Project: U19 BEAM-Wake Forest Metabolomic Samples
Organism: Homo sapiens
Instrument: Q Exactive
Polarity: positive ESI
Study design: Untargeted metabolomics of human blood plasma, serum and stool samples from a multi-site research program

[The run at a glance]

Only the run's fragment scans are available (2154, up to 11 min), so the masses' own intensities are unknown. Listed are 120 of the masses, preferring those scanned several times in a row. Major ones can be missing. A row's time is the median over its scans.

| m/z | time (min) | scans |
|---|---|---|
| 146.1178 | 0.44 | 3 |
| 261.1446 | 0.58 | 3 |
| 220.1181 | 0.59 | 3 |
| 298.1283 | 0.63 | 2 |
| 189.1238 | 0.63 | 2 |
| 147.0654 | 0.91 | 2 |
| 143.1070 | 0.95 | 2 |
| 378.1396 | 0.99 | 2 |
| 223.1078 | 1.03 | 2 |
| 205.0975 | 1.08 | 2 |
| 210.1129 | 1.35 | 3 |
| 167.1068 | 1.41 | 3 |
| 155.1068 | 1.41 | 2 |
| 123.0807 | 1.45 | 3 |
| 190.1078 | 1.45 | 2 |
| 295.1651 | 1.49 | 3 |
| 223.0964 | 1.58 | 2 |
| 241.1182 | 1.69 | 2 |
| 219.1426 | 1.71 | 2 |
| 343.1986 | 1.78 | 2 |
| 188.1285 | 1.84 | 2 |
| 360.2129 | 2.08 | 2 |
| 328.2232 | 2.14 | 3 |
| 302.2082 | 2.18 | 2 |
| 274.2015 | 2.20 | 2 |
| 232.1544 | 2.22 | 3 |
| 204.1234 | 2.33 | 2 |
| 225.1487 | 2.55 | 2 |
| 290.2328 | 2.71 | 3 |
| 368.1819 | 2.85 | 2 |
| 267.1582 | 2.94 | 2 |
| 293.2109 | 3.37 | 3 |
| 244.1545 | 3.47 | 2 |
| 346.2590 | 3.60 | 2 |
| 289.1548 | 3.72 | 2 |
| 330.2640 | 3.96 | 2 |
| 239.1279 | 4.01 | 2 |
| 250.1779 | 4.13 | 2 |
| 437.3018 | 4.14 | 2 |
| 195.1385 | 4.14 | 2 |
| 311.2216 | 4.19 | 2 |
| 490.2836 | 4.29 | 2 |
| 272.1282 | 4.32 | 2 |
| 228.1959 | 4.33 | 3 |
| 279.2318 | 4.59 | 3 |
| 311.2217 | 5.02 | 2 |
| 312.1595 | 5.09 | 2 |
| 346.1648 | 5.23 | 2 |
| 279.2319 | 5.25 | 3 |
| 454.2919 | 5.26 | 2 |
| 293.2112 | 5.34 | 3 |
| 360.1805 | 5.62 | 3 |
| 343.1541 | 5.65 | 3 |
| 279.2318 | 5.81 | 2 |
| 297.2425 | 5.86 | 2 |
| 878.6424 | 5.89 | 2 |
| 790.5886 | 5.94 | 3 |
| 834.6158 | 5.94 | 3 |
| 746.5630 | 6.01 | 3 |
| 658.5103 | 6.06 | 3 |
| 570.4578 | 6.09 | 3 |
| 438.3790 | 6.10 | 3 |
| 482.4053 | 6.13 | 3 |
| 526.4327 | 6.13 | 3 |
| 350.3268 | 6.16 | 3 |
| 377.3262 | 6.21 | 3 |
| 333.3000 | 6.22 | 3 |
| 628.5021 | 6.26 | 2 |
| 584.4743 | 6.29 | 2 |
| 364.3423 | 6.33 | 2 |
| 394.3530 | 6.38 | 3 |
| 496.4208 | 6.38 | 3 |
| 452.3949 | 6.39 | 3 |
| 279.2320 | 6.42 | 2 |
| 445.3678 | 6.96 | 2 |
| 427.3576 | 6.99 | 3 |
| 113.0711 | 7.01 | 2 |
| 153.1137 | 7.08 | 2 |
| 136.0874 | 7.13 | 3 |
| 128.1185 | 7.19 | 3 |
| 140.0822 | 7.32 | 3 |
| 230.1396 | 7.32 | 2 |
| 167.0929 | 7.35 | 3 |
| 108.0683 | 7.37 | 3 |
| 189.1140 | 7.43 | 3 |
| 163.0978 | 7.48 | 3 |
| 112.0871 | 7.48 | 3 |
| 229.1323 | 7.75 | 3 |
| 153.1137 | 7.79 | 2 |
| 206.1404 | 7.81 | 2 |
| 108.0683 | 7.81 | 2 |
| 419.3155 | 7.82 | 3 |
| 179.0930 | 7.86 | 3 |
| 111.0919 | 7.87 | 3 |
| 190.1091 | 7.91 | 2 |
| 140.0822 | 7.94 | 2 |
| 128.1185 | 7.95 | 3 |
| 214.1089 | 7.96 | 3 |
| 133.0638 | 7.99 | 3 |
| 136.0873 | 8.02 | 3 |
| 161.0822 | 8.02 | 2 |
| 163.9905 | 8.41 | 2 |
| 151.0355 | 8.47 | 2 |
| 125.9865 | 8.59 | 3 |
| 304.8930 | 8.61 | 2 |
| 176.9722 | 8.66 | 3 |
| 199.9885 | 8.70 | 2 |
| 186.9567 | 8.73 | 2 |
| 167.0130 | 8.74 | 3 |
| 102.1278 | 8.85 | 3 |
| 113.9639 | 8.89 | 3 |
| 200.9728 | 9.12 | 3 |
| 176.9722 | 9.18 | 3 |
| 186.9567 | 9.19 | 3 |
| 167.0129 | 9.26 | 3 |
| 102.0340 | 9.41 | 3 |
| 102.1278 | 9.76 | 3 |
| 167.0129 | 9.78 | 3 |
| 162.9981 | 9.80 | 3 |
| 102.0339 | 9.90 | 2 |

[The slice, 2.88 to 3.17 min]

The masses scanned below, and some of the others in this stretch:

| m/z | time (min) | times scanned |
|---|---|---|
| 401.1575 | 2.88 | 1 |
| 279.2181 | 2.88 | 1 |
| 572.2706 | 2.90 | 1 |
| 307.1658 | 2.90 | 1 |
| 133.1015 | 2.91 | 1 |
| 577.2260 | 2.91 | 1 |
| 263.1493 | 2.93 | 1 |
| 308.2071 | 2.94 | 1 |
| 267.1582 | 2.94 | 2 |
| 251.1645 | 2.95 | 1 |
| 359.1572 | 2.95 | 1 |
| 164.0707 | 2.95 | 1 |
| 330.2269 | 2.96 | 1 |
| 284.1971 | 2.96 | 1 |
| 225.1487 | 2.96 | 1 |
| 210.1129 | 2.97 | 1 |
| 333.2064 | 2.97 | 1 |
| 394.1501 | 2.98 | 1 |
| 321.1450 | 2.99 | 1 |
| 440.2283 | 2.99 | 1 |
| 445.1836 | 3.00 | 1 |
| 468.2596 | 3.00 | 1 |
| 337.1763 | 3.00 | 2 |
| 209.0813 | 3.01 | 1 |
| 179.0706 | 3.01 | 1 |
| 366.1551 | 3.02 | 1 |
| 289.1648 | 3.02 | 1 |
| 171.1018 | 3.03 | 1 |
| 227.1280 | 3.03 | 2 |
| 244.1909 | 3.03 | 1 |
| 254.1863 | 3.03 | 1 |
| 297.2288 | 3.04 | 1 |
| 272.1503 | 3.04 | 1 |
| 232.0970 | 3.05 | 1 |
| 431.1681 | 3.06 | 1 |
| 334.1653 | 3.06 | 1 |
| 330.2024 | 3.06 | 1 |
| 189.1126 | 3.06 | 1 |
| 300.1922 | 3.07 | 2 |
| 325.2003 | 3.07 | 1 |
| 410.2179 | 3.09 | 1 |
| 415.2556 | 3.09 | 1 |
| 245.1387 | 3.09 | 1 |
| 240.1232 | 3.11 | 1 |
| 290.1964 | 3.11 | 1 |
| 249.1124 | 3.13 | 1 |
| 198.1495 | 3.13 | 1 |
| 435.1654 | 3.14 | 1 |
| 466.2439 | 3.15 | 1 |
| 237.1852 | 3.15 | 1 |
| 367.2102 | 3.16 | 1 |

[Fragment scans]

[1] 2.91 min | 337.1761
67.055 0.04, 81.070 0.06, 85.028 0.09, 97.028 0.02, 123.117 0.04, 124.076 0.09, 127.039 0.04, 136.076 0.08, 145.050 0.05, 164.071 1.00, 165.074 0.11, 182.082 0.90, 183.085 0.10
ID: C17H25N2O5+; most likely C17H24N2O5 as [M+H]+. No structure assigned. A better scan would help confirm this. Confidence 0.76.
Fragment ions:
81.070 C6H9+
85.028 C4H5O2+
124.076 C7H10NO+
136.076 C8H10NO+
145.050 C6H9O4+ (C11H16N2O lost)
164.071 C9H10NO2+ (C8H15NO3 lost)
182.082 C9H12NO3+ (C8H13NO2 lost)

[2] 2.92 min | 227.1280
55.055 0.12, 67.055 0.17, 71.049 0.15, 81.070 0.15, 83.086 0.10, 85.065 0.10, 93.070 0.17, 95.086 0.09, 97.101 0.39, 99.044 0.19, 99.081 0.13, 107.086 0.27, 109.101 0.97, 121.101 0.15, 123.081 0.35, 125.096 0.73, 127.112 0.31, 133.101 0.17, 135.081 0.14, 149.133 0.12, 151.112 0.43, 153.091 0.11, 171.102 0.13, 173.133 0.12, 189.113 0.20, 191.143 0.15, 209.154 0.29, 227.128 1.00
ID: Ion formula C12H19O4+; adduct and structure open. Possibly formed in the source. Confidence 1.00.
Fragment ions:
55.055 C4H7+ (C8H12O4 lost)
67.055 C5H7+ (C7H12O4 lost)
71.049 C4H7O+ (C8H12O3 lost)
81.070 C6H9+ (C6H10O4 lost)
83.086 C6H11+ (C6H8O4 lost)
85.065 C5H9O+ (C7H10O3 lost)
93.070 C7H9+ (C5H10O4 lost)
95.086 C7H11+ (C5H8O4 lost)
97.101 C7H13+ (C5H6O4 lost)
99.044 C5H7O2+ (C7H12O2 lost)
99.081 C6H11O+ (C6H8O3 lost)
107.086 C8H11+ (C4H8O4 lost)
109.101 C8H13+ (C4H6O4 lost)
121.101 C9H13+ (C3H6O4 lost)
123.081 C8H11O+ (C4H8O3 lost)
125.096 C8H13O+ (C4H6O3 lost)
127.112 C8H15O+ (C4H4O3 lost)
133.101 C10H13+ (C2H6O4 lost)
135.081 C9H11O+ (C3H8O3 lost)
149.133 C11H17+ (CH2O4 lost)
151.112 C10H15O+ (C2H4O3 lost)
153.091 C9H13O2+ (C3H6O2 lost)
171.102 C9H15O3+ (C3H4O lost)
189.113 C9H17O4+ (C3H2 lost)
227.128 C12H19O4+ (precursor)

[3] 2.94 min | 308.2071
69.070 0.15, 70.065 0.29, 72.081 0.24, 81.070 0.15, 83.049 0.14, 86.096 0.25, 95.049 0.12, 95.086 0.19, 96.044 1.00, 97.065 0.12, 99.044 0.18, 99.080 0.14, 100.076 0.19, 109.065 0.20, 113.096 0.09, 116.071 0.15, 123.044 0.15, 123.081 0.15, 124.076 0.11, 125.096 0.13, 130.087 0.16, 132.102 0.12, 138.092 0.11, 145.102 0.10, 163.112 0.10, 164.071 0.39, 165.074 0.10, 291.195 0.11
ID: Best ion formula, uncertain: C14H30NO6+. Confidence 0.68.
Fragment ions:
69.070 C5H9+
70.065 C4H8N+
72.081 C4H10N+
81.070 C6H9+
83.049 C5H7O+
86.096 C5H12N+
95.049 C6H7O+
95.086 C7H11+
96.044 C5H6NO+
97.065 C6H9O+
99.044 C5H7O2+
99.080 C6H11O+
100.076 C5H10NO+
109.065 C7H9O+
113.096 C7H13O+ (C7H17NO5 lost)
116.071 C5H10NO2+ (C9H20O4 lost)
123.044 C7H7O2+
123.081 C8H11O+
124.076 C7H10NO+
125.096 C8H13O+
130.087 C6H12NO2+ (C8H18O4 lost)
132.102 C6H14NO2+ (C8H16O4 lost)
138.092 C8H12NO+
145.102 C11H13+
163.112 C11H15O+
164.071 C9H10NO2+

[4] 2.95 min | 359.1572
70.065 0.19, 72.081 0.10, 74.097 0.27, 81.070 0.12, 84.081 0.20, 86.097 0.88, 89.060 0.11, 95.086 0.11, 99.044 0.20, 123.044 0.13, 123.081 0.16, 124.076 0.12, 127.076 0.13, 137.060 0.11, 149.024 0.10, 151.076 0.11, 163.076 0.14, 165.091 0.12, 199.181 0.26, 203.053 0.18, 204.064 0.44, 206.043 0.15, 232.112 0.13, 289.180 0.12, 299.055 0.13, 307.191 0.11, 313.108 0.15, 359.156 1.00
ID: Appears at about the same time as scan 1, and together they fit one molecule, C17H24N2O5, as [M+H]+ there and [M+Na]+ here. So this ion is probably C17H24N2NaO5+.
Fragment ions:
70.065 C4H8N+
72.081 C4H10N+
74.097 C4H12N+
81.070 C6H9+
84.081 C5H10N+
86.097 C5H12N+
95.086 C7H11+
99.044 C5H7O2+
123.044 C7H7O2+
123.081 C8H11O+
124.076 C7H10NO+
127.076 C7H11O2+
137.060 C8H9O2+
149.024 C8H5O3+
151.076 C9H11O2+
163.076 C10H11O2+ (C7H13N2NaO3 lost)
165.091 C10H13O2+ (C7H11N2NaO3 lost)
204.064 C9H11NNaO3+ (C8H13NO2 lost)
206.043 C8H9NNaO4+ (C9H15NO lost)
359.156 C17H24N2NaO5+ (precursor)

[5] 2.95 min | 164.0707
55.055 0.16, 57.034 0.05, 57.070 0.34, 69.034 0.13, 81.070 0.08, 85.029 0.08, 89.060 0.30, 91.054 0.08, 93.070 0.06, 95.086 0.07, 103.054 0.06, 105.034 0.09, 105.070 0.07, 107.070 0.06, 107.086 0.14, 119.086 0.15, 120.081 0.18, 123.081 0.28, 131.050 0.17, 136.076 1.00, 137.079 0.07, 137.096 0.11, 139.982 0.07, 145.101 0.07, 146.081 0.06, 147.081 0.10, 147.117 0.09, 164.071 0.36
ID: Ion formula C9H10NO2+; adduct and structure open.

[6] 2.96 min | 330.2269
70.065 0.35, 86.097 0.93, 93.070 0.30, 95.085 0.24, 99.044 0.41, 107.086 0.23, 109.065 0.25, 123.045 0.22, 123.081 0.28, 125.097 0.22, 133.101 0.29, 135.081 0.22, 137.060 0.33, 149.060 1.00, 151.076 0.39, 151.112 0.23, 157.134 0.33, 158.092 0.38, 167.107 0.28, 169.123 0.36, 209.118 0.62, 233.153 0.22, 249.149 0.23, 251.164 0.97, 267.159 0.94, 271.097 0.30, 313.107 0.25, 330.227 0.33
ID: Best ion formula, uncertain: C17H32NO5+. A better scan would help confirm this. Confidence 0.85.
Fragment ions:
70.065 C4H8N+
86.097 C5H12N+
93.070 C7H9+
95.085 C7H11+
99.044 C5H7O2+
107.086 C8H11+
109.065 C7H9O+
123.045 C7H7O2+
123.081 C8H11O+
125.097 C8H13O+
133.101 C10H13+
135.081 C9H11O+
137.060 C8H9O2+
149.060 C9H9O2+
151.076 C9H11O2+
151.112 C10H15O+ (C7H17NO4 lost)
167.107 C10H15O2+ (C7H17NO3 lost)
169.123 C10H17O2+ (C7H15NO3 lost)
233.153 C15H21O2+
249.149 C15H21O3+
251.164 C15H23O3+
267.159 C15H23O4+
330.227 C17H32NO5+ (precursor)

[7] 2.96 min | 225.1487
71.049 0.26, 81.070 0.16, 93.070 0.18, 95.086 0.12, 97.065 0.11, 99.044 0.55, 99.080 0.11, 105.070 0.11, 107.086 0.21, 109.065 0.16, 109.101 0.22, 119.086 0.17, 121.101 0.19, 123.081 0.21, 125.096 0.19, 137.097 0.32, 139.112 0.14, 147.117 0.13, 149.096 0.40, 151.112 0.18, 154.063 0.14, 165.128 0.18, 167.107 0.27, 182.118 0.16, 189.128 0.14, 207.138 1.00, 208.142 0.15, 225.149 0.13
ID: Ion formula C13H21O3+; adduct and structure open. Confidence 1.00.
Fragment ions:
71.049 C4H7O+ (C9H14O2 lost)
81.070 C6H9+ (C7H12O3 lost)
93.070 C7H9+ (C6H12O3 lost)
95.086 C7H11+ (C6H10O3 lost)
97.065 C6H9O+ (C7H12O2 lost)
99.044 C5H7O2+ (C8H14O lost)
99.080 C6H11O+ (C7H10O2 lost)
105.070 C8H9+ (C5H12O3 lost)
107.086 C8H11+ (C5H10O3 lost)
109.065 C7H9O+ (C6H12O2 lost)
109.101 C8H13+ (C5H8O3 lost)
119.086 C9H11+ (C4H10O3 lost)
121.101 C9H13+ (C4H8O3 lost)
123.081 C8H11O+ (C5H10O2 lost)
125.096 C8H13O+ (C5H8O2 lost)
137.097 C9H13O+ (C4H8O2 lost)
139.112 C9H15O+ (C4H6O2 lost)
147.117 C11H15+ (C2H6O3 lost)
149.096 C10H13O+ (C3H8O2 lost)
151.112 C10H15O+ (C3H6O2 lost)
154.063 C8H10O3+•
165.128 C11H17O+ (C2H4O2 lost)
167.107 C10H15O2+ (C3H6O lost)
189.128 C13H17O+ (2 H2O lost)
207.138 C13H19O2+ (H2O lost)
225.149 C13H21O3+ (precursor)

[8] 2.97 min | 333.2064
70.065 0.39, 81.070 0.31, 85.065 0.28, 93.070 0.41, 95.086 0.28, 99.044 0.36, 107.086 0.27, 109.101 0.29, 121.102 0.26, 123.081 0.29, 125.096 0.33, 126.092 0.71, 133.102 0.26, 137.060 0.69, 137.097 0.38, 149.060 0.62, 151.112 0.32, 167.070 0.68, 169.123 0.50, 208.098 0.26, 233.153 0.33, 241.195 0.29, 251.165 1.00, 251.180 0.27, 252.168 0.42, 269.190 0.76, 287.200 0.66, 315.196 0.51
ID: Precursor loses H2O to 315.196, CH2O2 to 287.200, CH2O2 + H2O to 269.190. Fragments with one fitting formula: 169.123 C10H17O2+, 151.112 C10H15O+, 137.097 C9H13O+, 137.060 C8H9O2+, 133.102 C10H13+, 126.092 C7H12NO+, 125.096 C8H13O+, 123.081 C8H11O+, 121.102 C9H13+, 109.101 C8H13+, 107.086 C8H11+, 99.044 C5H7O2+, 95.086 C7H11+, 93.070 C7H9+, 85.065 C5H9O+, 81.070 C6H9+, 70.065 C4H8N+. Possible markers: 70.065 (proline immonium). Formula: undetermined. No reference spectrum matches.

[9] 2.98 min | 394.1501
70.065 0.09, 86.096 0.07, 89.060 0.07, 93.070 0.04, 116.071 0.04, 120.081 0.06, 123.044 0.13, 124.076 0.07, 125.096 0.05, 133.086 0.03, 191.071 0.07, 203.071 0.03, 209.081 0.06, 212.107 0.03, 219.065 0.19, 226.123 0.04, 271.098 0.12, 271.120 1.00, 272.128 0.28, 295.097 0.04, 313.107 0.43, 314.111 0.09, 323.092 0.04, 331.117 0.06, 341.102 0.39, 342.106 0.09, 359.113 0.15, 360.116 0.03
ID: Ion formula C19H24NO8+; adduct and structure open. Confidence 0.96.
Fragment ions:
89.060 C4H9O2+
93.070 C7H9+
123.044 C7H7O2+
125.096 C8H13O+
191.071 C11H11O3+
209.081 C11H13O4+ (C8H11NO4 lost)
219.065 C12H11O4+ (C7H13NO4 lost)
271.120 C16H17NO3+•
272.128 C16H18NO3+ (C3H6O5 lost)
295.097 C18H15O4+
313.107 C18H17O5+
331.117 C18H19O6+ (CH5NO2 lost)
341.102 C19H17O6+ (2 H2O + NH3 lost)
359.113 C19H19O7+ (H2O + NH3 lost)

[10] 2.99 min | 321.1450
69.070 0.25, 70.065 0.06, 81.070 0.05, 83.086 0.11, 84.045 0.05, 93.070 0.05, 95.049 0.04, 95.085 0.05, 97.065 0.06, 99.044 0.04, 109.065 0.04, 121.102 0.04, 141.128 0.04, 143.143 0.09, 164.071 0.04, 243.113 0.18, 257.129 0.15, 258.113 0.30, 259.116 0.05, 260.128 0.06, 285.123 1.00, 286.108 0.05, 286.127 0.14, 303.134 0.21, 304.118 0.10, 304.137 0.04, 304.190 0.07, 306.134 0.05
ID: C16H21N2O5+; most likely C16H20N2O5 as [M+H]+. No structure assigned. Confidence 0.82.
Fragment ions:
69.070 C5H9+
70.065 C4H8N+
81.070 C6H9+
83.086 C6H11+
84.045 C4H6NO+
93.070 C7H9+
95.085 C7H11+
97.065 C6H9O+
109.065 C7H9O+
141.128 C9H17O+ (C7H4N2O4 lost)
164.071 C9H10NO2+ (C7H11NO3 lost)
243.113 C14H15N2O2+ (C2H6O3 lost)
257.129 C15H17N2O2+ (CH2O2 + H2O lost)
258.113 C15H16NO3+ (CH5NO2 lost)
260.128 C15H18NO3+ (CH3NO2 lost)
285.123 C16H17N2O3+ (2 H2O lost)
286.108 C16H16NO4+ (H2O + NH3 lost)
303.134 C16H19N2O4+ (H2O lost)
304.118 C16H18NO5+ (NH3 lost)

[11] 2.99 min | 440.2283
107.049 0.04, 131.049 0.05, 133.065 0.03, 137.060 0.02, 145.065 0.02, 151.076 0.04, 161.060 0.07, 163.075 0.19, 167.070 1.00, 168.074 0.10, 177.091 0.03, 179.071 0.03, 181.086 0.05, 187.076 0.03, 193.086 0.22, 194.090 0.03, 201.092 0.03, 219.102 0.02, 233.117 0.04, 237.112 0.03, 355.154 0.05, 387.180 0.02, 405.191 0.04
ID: Tentatively 5,5'-Dimethoxysecoisolariciresinol, COc1cc(CC(CO)C(CO)Cc2cc(OC)c(O)c(OC)c2)cc(OC)c1O (C22H30O8, [M+NH4]+). Confidence 0.54.
Fragment ions:
107.049 C7H7O+
131.049 C9H7O+
151.076 C9H11O2+
161.060 C10H9O2+
163.075 C10H11O2+
167.070 C9H11O3+
181.086 C10H13O3+
193.086 C11H13O3+
355.154 C21H23O5+
Chance of each structure for C22H30O8 [M+NH4]+:
5,5'-Dimethoxysecoisolariciresinol, COc1cc(CC(CO)C(CO)Cc2cc(OC)c(O)c(OC)c2)cc(OC)c1O 54%
other 46%

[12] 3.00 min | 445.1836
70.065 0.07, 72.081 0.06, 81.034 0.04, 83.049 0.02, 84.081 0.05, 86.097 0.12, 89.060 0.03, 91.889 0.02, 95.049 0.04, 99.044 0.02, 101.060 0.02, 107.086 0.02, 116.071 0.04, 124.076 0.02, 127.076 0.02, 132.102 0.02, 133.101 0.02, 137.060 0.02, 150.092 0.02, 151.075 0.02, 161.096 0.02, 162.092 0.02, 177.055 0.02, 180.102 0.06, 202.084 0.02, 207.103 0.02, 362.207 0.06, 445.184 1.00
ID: Appears at about the same time as scan 11, and the two masses fit one molecule, C22H30O8, as [M+NH4]+ there and [M+Na]+ here. Going by this scan only: Fragments with one fitting formula: 150.092 C9H12NO+, 137.060 C8H9O2+, 133.101 C10H13+, 132.102 C6H14NO2+, 127.076 C7H11O2+, 124.076 C7H10NO+, 116.071 C5H10NO2+, 107.086 C8H11+, 101.060 C5H9O2+, 99.044 C5H7O2+, 95.049 C6H7O+, 89.060 C4H9O2+, 86.097 C5H12N+, 84.081 C5H10N+, 83.049 C5H7O+, 81.034 C5H5O+, 72.081 C4H10N+, 70.065 C4H8N+. Possible markers: 89.060 (polyethylene glycol unit), 86.097 (leucine or isoleucine immonium), 84.081 (lysine or pipecolate immonium). Formula: undetermined. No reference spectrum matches.

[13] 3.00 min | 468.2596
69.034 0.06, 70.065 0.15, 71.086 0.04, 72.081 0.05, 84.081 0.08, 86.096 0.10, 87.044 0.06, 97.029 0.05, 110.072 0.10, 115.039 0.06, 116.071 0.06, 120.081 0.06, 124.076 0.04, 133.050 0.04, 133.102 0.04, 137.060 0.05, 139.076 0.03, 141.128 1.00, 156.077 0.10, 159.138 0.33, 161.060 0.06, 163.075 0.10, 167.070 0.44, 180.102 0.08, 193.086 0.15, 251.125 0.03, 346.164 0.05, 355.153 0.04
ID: C24H38NO8+; most likely C24H34O8 as [M+NH4]+. No structure assigned. Confidence 0.93.
Fragment ions:
69.034 C4H5O+
87.044 C4H7O2+
97.029 C5H5O2+
115.039 C5H7O3+
137.060 C8H9O2+
141.128 C9H17O+
159.138 C9H19O2+
161.060 C10H9O2+
163.075 C10H11O2+
167.070 C9H11O3+
180.102 C10H14NO2+
193.086 C11H13O3+

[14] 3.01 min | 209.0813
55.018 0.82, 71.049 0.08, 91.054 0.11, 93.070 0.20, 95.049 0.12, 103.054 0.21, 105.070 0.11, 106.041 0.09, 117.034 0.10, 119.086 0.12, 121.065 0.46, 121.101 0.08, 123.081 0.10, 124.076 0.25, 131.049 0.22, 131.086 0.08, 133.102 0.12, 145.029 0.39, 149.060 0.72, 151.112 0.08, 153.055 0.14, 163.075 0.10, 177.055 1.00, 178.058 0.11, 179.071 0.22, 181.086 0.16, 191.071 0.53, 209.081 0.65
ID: [M+H]+ of C11H12O4. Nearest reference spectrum Sinapaldehyde, COc1cc(C=CC=O)cc(OC)c1O; the fit is partial, so an isomer is as likely.
Fragment ions:
55.018 C3H3O+ (C8H10O3 lost)
91.054 C7H7+ (C4H6O4 lost)
93.070 C7H9+ (C4H4O4 lost)
103.054 C8H7+ (C3H6O4 lost)
117.034 C8H5O+ (C3H8O3 lost)
121.065 C8H9O+ (C3H4O3 lost)
131.049 C9H7O+ (C2H6O3 lost)
145.029 C9H5O2+
149.060 C9H9O2+ (C2H4O2 lost)
153.055 C8H9O3+ (C3H4O lost)
177.055 C10H9O3+ (CH4O lost)
191.071 C11H11O3+ (H2O lost)
209.081 C11H13O4+ (precursor)

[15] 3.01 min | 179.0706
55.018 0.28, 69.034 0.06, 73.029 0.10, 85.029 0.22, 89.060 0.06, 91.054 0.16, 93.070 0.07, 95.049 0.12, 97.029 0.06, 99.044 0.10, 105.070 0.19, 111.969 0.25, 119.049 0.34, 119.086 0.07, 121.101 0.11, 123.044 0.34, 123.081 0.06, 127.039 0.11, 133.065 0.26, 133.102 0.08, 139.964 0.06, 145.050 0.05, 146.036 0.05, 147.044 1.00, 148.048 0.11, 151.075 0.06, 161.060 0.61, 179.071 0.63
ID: Level 3: C10H10O3 | [M+H]+ | Coniferyl aldehyde or isomer | COc1cc(C=CC=O)ccc1O.
Fragment ions:
55.018 C3H3O+ (C7H8O2 lost)
85.029 C4H5O2+ (C6H6O lost)
91.054 C7H7+ (C3H4O3 lost)
93.070 C7H9+ (C3H2O3 lost)
95.049 C6H7O+ (C4H4O2 lost)
105.070 C8H9+ (C2H2O3 lost)
119.049 C8H7O+ (C2H4O2 lost)
123.044 C7H7O2+ (C3H4O lost)
123.081 C8H11O+ (C2O2 lost)
133.065 C9H9O+ (CH2O2 lost)
147.044 C9H7O2+ (CH4O lost)
151.075 C9H11O2+ (CO lost)
161.060 C10H9O2+ (H2O lost)
179.071 C10H11O3+ (precursor)

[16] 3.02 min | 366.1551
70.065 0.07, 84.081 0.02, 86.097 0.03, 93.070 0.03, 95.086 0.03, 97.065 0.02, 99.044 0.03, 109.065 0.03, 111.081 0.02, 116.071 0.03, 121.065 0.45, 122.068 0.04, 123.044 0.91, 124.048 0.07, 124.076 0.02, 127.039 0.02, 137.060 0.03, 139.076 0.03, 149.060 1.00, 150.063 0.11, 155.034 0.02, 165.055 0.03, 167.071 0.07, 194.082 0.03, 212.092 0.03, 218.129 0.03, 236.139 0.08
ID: C18H24NO7+; most likely C18H20O7 as [M+NH4]+. No structure assigned. Confidence 0.91.
Fragment ions:
121.065 C8H9O+
123.044 C7H7O2+
149.060 C9H9O2+
167.071 C9H11O3+ (C9H13NO4 lost)

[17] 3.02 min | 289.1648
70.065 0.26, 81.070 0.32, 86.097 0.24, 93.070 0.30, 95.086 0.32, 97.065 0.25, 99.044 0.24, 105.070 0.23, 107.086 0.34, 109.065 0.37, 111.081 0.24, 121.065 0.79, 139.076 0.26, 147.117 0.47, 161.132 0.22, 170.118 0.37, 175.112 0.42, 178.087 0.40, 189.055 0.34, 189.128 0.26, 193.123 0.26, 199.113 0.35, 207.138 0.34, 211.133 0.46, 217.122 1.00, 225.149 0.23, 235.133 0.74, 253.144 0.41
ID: Precursor loses 2 H2O to 253.144, 3 H2O to 235.133, CH2O2 + H2O to 225.149. Fragments with one fitting formula: 170.118 C9H16NO2+, 139.076 C8H11O2+, 111.081 C7H11O+, 109.065 C7H9O+, 107.086 C8H11+, 99.044 C5H7O2+, 97.065 C6H9O+, 95.086 C7H11+, 93.070 C7H9+, 86.097 C5H12N+, 81.070 C6H9+, 70.065 C4H8N+. Possible markers: 86.097 (leucine or isoleucine immonium), 70.065 (proline immonium). Formula: undetermined. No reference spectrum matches.

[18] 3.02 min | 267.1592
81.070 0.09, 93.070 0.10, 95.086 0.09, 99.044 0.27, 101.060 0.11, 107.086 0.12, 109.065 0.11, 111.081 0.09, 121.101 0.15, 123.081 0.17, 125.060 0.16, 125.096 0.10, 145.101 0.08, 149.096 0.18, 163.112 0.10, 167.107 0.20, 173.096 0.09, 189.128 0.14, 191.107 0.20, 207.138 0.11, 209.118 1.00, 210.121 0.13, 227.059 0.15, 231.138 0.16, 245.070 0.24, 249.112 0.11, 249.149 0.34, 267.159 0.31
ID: Ion formula C15H23O4+; adduct and structure open. Confidence 1.00.
Fragment ions:
81.070 C6H9+ (C9H14O4 lost)
93.070 C7H9+ (C8H14O4 lost)
95.086 C7H11+ (C8H12O4 lost)
99.044 C5H7O2+ (C10H16O2 lost)
101.060 C5H9O2+ (C10H14O2 lost)
107.086 C8H11+ (C7H12O4 lost)
109.065 C7H9O+ (C8H14O3 lost)
111.081 C7H11O+ (C8H12O3 lost)
121.101 C9H13+ (C6H10O4 lost)
123.081 C8H11O+ (C7H12O3 lost)
125.060 C7H9O2+ (C8H14O2 lost)
125.096 C8H13O+ (C7H10O3 lost)
145.101 C11H13+ (C4H10O4 lost)
149.096 C10H13O+ (C5H10O3 lost)
163.112 C11H15O+ (C4H8O3 lost)
167.107 C10H15O2+ (C5H8O2 lost)
173.096 C12H13O+
189.128 C13H17O+ (C2H6O3 lost)
191.107 C12H15O2+ (C3H8O2 lost)
207.138 C13H19O2+ (C2H4O2 lost)
209.118 C12H17O3+ (C3H6O lost)
231.138 C15H19O2+ (2 H2O lost)
249.149 C15H21O3+ (H2O lost)
267.159 C15H23O4+ (precursor)

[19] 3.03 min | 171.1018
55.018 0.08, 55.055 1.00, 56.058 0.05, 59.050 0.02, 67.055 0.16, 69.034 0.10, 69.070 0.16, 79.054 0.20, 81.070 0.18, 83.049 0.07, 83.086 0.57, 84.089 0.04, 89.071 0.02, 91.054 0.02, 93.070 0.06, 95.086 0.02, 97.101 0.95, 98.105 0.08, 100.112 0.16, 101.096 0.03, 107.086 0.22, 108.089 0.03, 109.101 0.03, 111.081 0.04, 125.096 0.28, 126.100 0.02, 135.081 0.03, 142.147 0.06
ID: Ion formula C9H15O3+; adduct and structure open. Confidence 1.00. Likely class: Lactones.
Fragment ions:
55.018 C3H3O+ (C6H12O2 lost)
55.055 C4H7+ (C5H8O3 lost)
67.055 C5H7+ (C4H8O3 lost)
69.034 C4H5O+ (C5H10O2 lost)
69.070 C5H9+ (C4H6O3 lost)
79.054 C6H7+ (C3H8O3 lost)
81.070 C6H9+ (C3H6O3 lost)
83.049 C5H7O+ (C4H8O2 lost)
83.086 C6H11+ (C3H4O3 lost)
93.070 C7H9+ (C2H6O3 lost)
97.101 C7H13+ (C2H2O3 lost)
107.086 C8H11+ (CH2O2 + H2O lost)
111.081 C7H11O+ (C2H4O2 lost)
125.096 C8H13O+ (CH2O2 lost)

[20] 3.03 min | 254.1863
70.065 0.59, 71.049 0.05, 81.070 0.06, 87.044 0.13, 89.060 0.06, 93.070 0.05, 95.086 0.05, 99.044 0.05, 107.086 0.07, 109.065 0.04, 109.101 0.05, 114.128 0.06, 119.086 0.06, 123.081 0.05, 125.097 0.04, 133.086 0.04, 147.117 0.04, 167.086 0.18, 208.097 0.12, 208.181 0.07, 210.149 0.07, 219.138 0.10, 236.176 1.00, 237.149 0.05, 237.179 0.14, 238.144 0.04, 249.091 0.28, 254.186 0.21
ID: Best ion formula, uncertain: C13H24N3O2+. Confidence 0.79.
Fragment ions:
70.065 C4H8N+ (C9H16N2O2 lost)
71.049 C4H7O+ (C9H17N3O lost)
81.070 C6H9+ (C7H15N3O2 lost)
87.044 C4H7O2+ (C9H17N3 lost)
93.070 C7H9+ (C6H15N3O2 lost)
95.086 C7H11+ (C6H13N3O2 lost)
99.044 C5H7O2+ (C8H17N3 lost)
107.086 C8H11+ (C5H13N3O2 lost)
109.101 C8H13+ (C5H11N3O2 lost)
114.128 C7H16N+ (C6H8N2O2 lost)
119.086 C9H11+ (C4H13N3O2 lost)
123.081 C8H11O+ (C5H13N3O lost)
125.097 C8H13O+ (C5H11N3O lost)
147.117 C11H15+ (C2H9N3O2 lost)
208.181 C12H22N3+ (CH2O2 lost)
210.149 C12H20NO2+ (CH4N2 lost)
236.176 C13H22N3O+ (H2O lost)
254.186 C13H24N3O2+ (precursor)

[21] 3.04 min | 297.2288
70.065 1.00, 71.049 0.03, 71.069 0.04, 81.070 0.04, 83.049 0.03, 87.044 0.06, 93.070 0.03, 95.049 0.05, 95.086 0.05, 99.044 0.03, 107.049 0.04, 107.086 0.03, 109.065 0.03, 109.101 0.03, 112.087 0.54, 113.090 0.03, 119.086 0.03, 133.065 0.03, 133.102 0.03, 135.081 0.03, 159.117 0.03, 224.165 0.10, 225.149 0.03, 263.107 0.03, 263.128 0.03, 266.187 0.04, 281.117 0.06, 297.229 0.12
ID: Fragments with one fitting formula: 112.087 C5H10N3+, 95.049 C6H7O+, 87.044 C4H7O2+, 70.065 C4H8N+. Possible markers: 70.065 (proline immonium). Tentative formulas, best first: C15H29N4O2+ 0.33. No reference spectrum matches.

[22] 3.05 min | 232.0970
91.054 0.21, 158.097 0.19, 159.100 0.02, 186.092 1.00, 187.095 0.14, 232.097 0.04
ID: C13H14NO3+; most likely C13H13NO3 as [M+H]+. No structure assigned. Confidence 0.89.
Fragment ions:
91.054 C7H7+ (C6H7NO3 lost)
158.097 C11H12N+ (C2H2O3 lost)
186.092 C12H12NO+ (CH2O2 lost)
232.097 C13H14NO3+ (precursor)

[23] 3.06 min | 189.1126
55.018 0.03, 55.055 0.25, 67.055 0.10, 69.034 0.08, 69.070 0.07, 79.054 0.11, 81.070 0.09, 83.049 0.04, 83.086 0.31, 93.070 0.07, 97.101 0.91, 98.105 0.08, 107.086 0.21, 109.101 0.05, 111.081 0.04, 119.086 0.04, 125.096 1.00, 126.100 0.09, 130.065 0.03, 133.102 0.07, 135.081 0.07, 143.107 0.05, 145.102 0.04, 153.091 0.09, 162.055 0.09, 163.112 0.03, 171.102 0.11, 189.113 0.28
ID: C9H16O4, seen as [M+H]+. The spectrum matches Azelaic acid, O=C(O)CCCCCCCC(=O)O (MSI level 2).
Fragment ions:
55.018 C3H3O+ (C6H14O3 lost)
55.055 C4H7+ (C5H10O4 lost)
67.055 C5H7+ (C4H10O4 lost)
69.034 C4H5O+ (C5H12O3 lost)
69.070 C5H9+ (C4H8O4 lost)
79.054 C6H7+
81.070 C6H9+ (C3H8O4 lost)
83.049 C5H7O+ (C4H10O3 lost)
83.086 C6H11+ (C3H6O4 lost)
93.070 C7H9+
97.101 C7H13+ (C2H4O4 lost)
107.086 C8H11+
109.101 C8H13+ (CH4O4 lost)
111.081 C7H11O+ (C2H6O3 lost)
125.096 C8H13O+ (CH2O2 + H2O lost)
135.081 C9H11O+ (3 H2O lost)
143.107 C8H15O2+ (CH2O2 lost)
153.091 C9H13O2+ (2 H2O lost)
171.102 C9H15O3+ (H2O lost)
189.113 C9H17O4+ (precursor)

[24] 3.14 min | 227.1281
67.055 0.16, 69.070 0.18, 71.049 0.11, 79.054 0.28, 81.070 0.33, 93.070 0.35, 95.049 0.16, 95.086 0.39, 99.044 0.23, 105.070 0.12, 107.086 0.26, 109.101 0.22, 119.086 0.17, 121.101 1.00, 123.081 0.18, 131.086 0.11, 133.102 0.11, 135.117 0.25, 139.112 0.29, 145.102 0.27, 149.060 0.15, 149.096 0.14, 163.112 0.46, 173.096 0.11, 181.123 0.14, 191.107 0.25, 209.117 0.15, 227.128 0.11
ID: Ion formula C12H19O4+; adduct and structure open. Confidence 1.00.
Fragment ions:
67.055 C5H7+ (C7H12O4 lost)
69.070 C5H9+ (C7H10O4 lost)
71.049 C4H7O+ (C8H12O3 lost)
79.054 C6H7+ (C6H12O4 lost)
81.070 C6H9+ (C6H10O4 lost)
93.070 C7H9+ (C5H10O4 lost)
95.049 C6H7O+ (C6H12O3 lost)
95.086 C7H11+ (C5H8O4 lost)
99.044 C5H7O2+ (C7H12O2 lost)
105.070 C8H9+ (C4H10O4 lost)
107.086 C8H11+ (C4H8O4 lost)
109.101 C8H13+ (C4H6O4 lost)
119.086 C9H11+ (C3H8O4 lost)
121.101 C9H13+ (C3H6O4 lost)
123.081 C8H11O+ (C4H8O3 lost)
131.086 C10H11+
133.102 C10H13+ (C2H6O4 lost)
135.117 C10H15+ (C2H4O4 lost)
139.112 C9H15O+ (C3H4O3 lost)
145.102 C11H13+
149.060 C9H9O2+
149.096 C10H13O+ (C2H6O3 lost)
163.112 C11H15O+ (CH2O2 + H2O lost)
173.096 C12H13O+ (3 H2O lost)
181.123 C11H17O2+ (CH2O2 lost)
191.107 C12H15O2+ (2 H2O lost)
209.117 C12H17O3+ (H2O lost)
227.128 C12H19O4+ (precursor)

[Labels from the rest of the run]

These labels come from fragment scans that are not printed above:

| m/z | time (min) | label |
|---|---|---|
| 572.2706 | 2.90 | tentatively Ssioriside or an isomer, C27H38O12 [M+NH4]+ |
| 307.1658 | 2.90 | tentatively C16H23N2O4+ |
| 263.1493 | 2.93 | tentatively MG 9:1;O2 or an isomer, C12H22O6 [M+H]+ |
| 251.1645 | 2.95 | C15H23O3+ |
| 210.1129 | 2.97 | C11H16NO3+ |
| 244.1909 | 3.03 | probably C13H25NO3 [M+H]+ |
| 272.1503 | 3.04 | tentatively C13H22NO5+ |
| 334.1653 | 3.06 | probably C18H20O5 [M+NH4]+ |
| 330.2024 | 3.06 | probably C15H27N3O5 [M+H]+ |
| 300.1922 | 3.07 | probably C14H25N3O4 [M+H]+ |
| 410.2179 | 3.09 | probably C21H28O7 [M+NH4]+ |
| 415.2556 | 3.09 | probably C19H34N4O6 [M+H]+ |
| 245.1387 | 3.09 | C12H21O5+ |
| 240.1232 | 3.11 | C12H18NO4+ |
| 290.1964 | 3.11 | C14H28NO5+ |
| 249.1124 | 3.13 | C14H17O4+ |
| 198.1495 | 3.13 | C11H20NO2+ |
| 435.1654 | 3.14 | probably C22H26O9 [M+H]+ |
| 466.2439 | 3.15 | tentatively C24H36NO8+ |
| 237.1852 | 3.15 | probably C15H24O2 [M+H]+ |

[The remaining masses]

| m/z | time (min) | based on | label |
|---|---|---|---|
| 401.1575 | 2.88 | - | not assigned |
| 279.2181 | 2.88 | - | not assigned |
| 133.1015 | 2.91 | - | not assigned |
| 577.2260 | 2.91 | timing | probably [M+Na]+ of the molecule that gives 572.2706 (tentatively Ssioriside or an isomer) |
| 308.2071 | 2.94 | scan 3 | tentatively C14H30NO6+ |
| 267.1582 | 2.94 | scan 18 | C15H23O4+ |
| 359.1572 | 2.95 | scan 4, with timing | probably [M+Na]+ of the molecule that gives 337.1763 (C17H24N2O5) |
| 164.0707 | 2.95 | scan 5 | probably C9H10NO2+ |
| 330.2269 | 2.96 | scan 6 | tentatively C17H32NO5+ |
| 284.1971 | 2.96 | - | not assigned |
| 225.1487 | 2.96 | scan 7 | C13H21O3+ |
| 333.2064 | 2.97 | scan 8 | not assigned |
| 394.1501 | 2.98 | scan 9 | C19H24NO8+ |
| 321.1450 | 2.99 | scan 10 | probably C16H20N2O5 [M+H]+ |
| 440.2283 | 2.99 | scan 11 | tentatively 5,5'-Dimethoxysecoisolariciresinol, C22H30O8 [M+NH4]+ |
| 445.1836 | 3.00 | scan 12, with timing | probably [M+Na]+ of the molecule that gives 440.2283 (tentatively 5,5'-Dimethoxysecoisolariciresinol) |
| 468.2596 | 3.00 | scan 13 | probably C24H34O8 [M+NH4]+ |
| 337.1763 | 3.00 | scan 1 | probably C17H24N2O5 [M+H]+ |
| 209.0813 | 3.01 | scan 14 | tentatively Sinapaldehyde or an isomer, C11H12O4 [M+H]+ |
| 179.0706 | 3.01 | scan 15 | tentatively Coniferyl aldehyde or an isomer, C10H10O3 [M+H]+ |
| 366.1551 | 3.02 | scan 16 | probably C18H20O7 [M+NH4]+ |
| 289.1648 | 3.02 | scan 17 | not assigned |
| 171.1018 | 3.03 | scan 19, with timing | probably [M+H-H2O]+ of the molecule that gives 189.1126 (putatively Azelaic acid) |
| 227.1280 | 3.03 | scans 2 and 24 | C12H19O4+ |
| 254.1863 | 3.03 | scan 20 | tentatively C13H24N3O2+ |
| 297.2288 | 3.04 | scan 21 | not assigned |
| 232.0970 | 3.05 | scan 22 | probably C13H13NO3 [M+H]+ |
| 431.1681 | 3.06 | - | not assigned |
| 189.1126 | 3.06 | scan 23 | putatively Azelaic acid, C9H16O4 [M+H]+ |
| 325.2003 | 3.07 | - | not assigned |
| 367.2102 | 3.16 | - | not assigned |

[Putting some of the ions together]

- At 2.90 min, 2 masses probably come from one molecule, tentatively Ssioriside or an isomer (C27H38O12): 572.2706 [M+NH4]+ and 577.2260 [M+Na]+.
- At 2.99 min, 2 masses probably come from one molecule, tentatively 5,5'-Dimethoxysecoisolariciresinol (C22H30O8): 440.2283 [M+NH4]+ and 445.1836 [M+Na]+.
- At 3.00 min, 2 masses probably come from one molecule, C17H24N2O5: 337.1763 [M+H]+ and 359.1572 [M+Na]+.
- At 3.06 min, 2 masses probably come from one molecule, putatively Azelaic acid (C9H16O4): 189.1126 [M+H]+ and 171.1018 [M+H-H2O]+.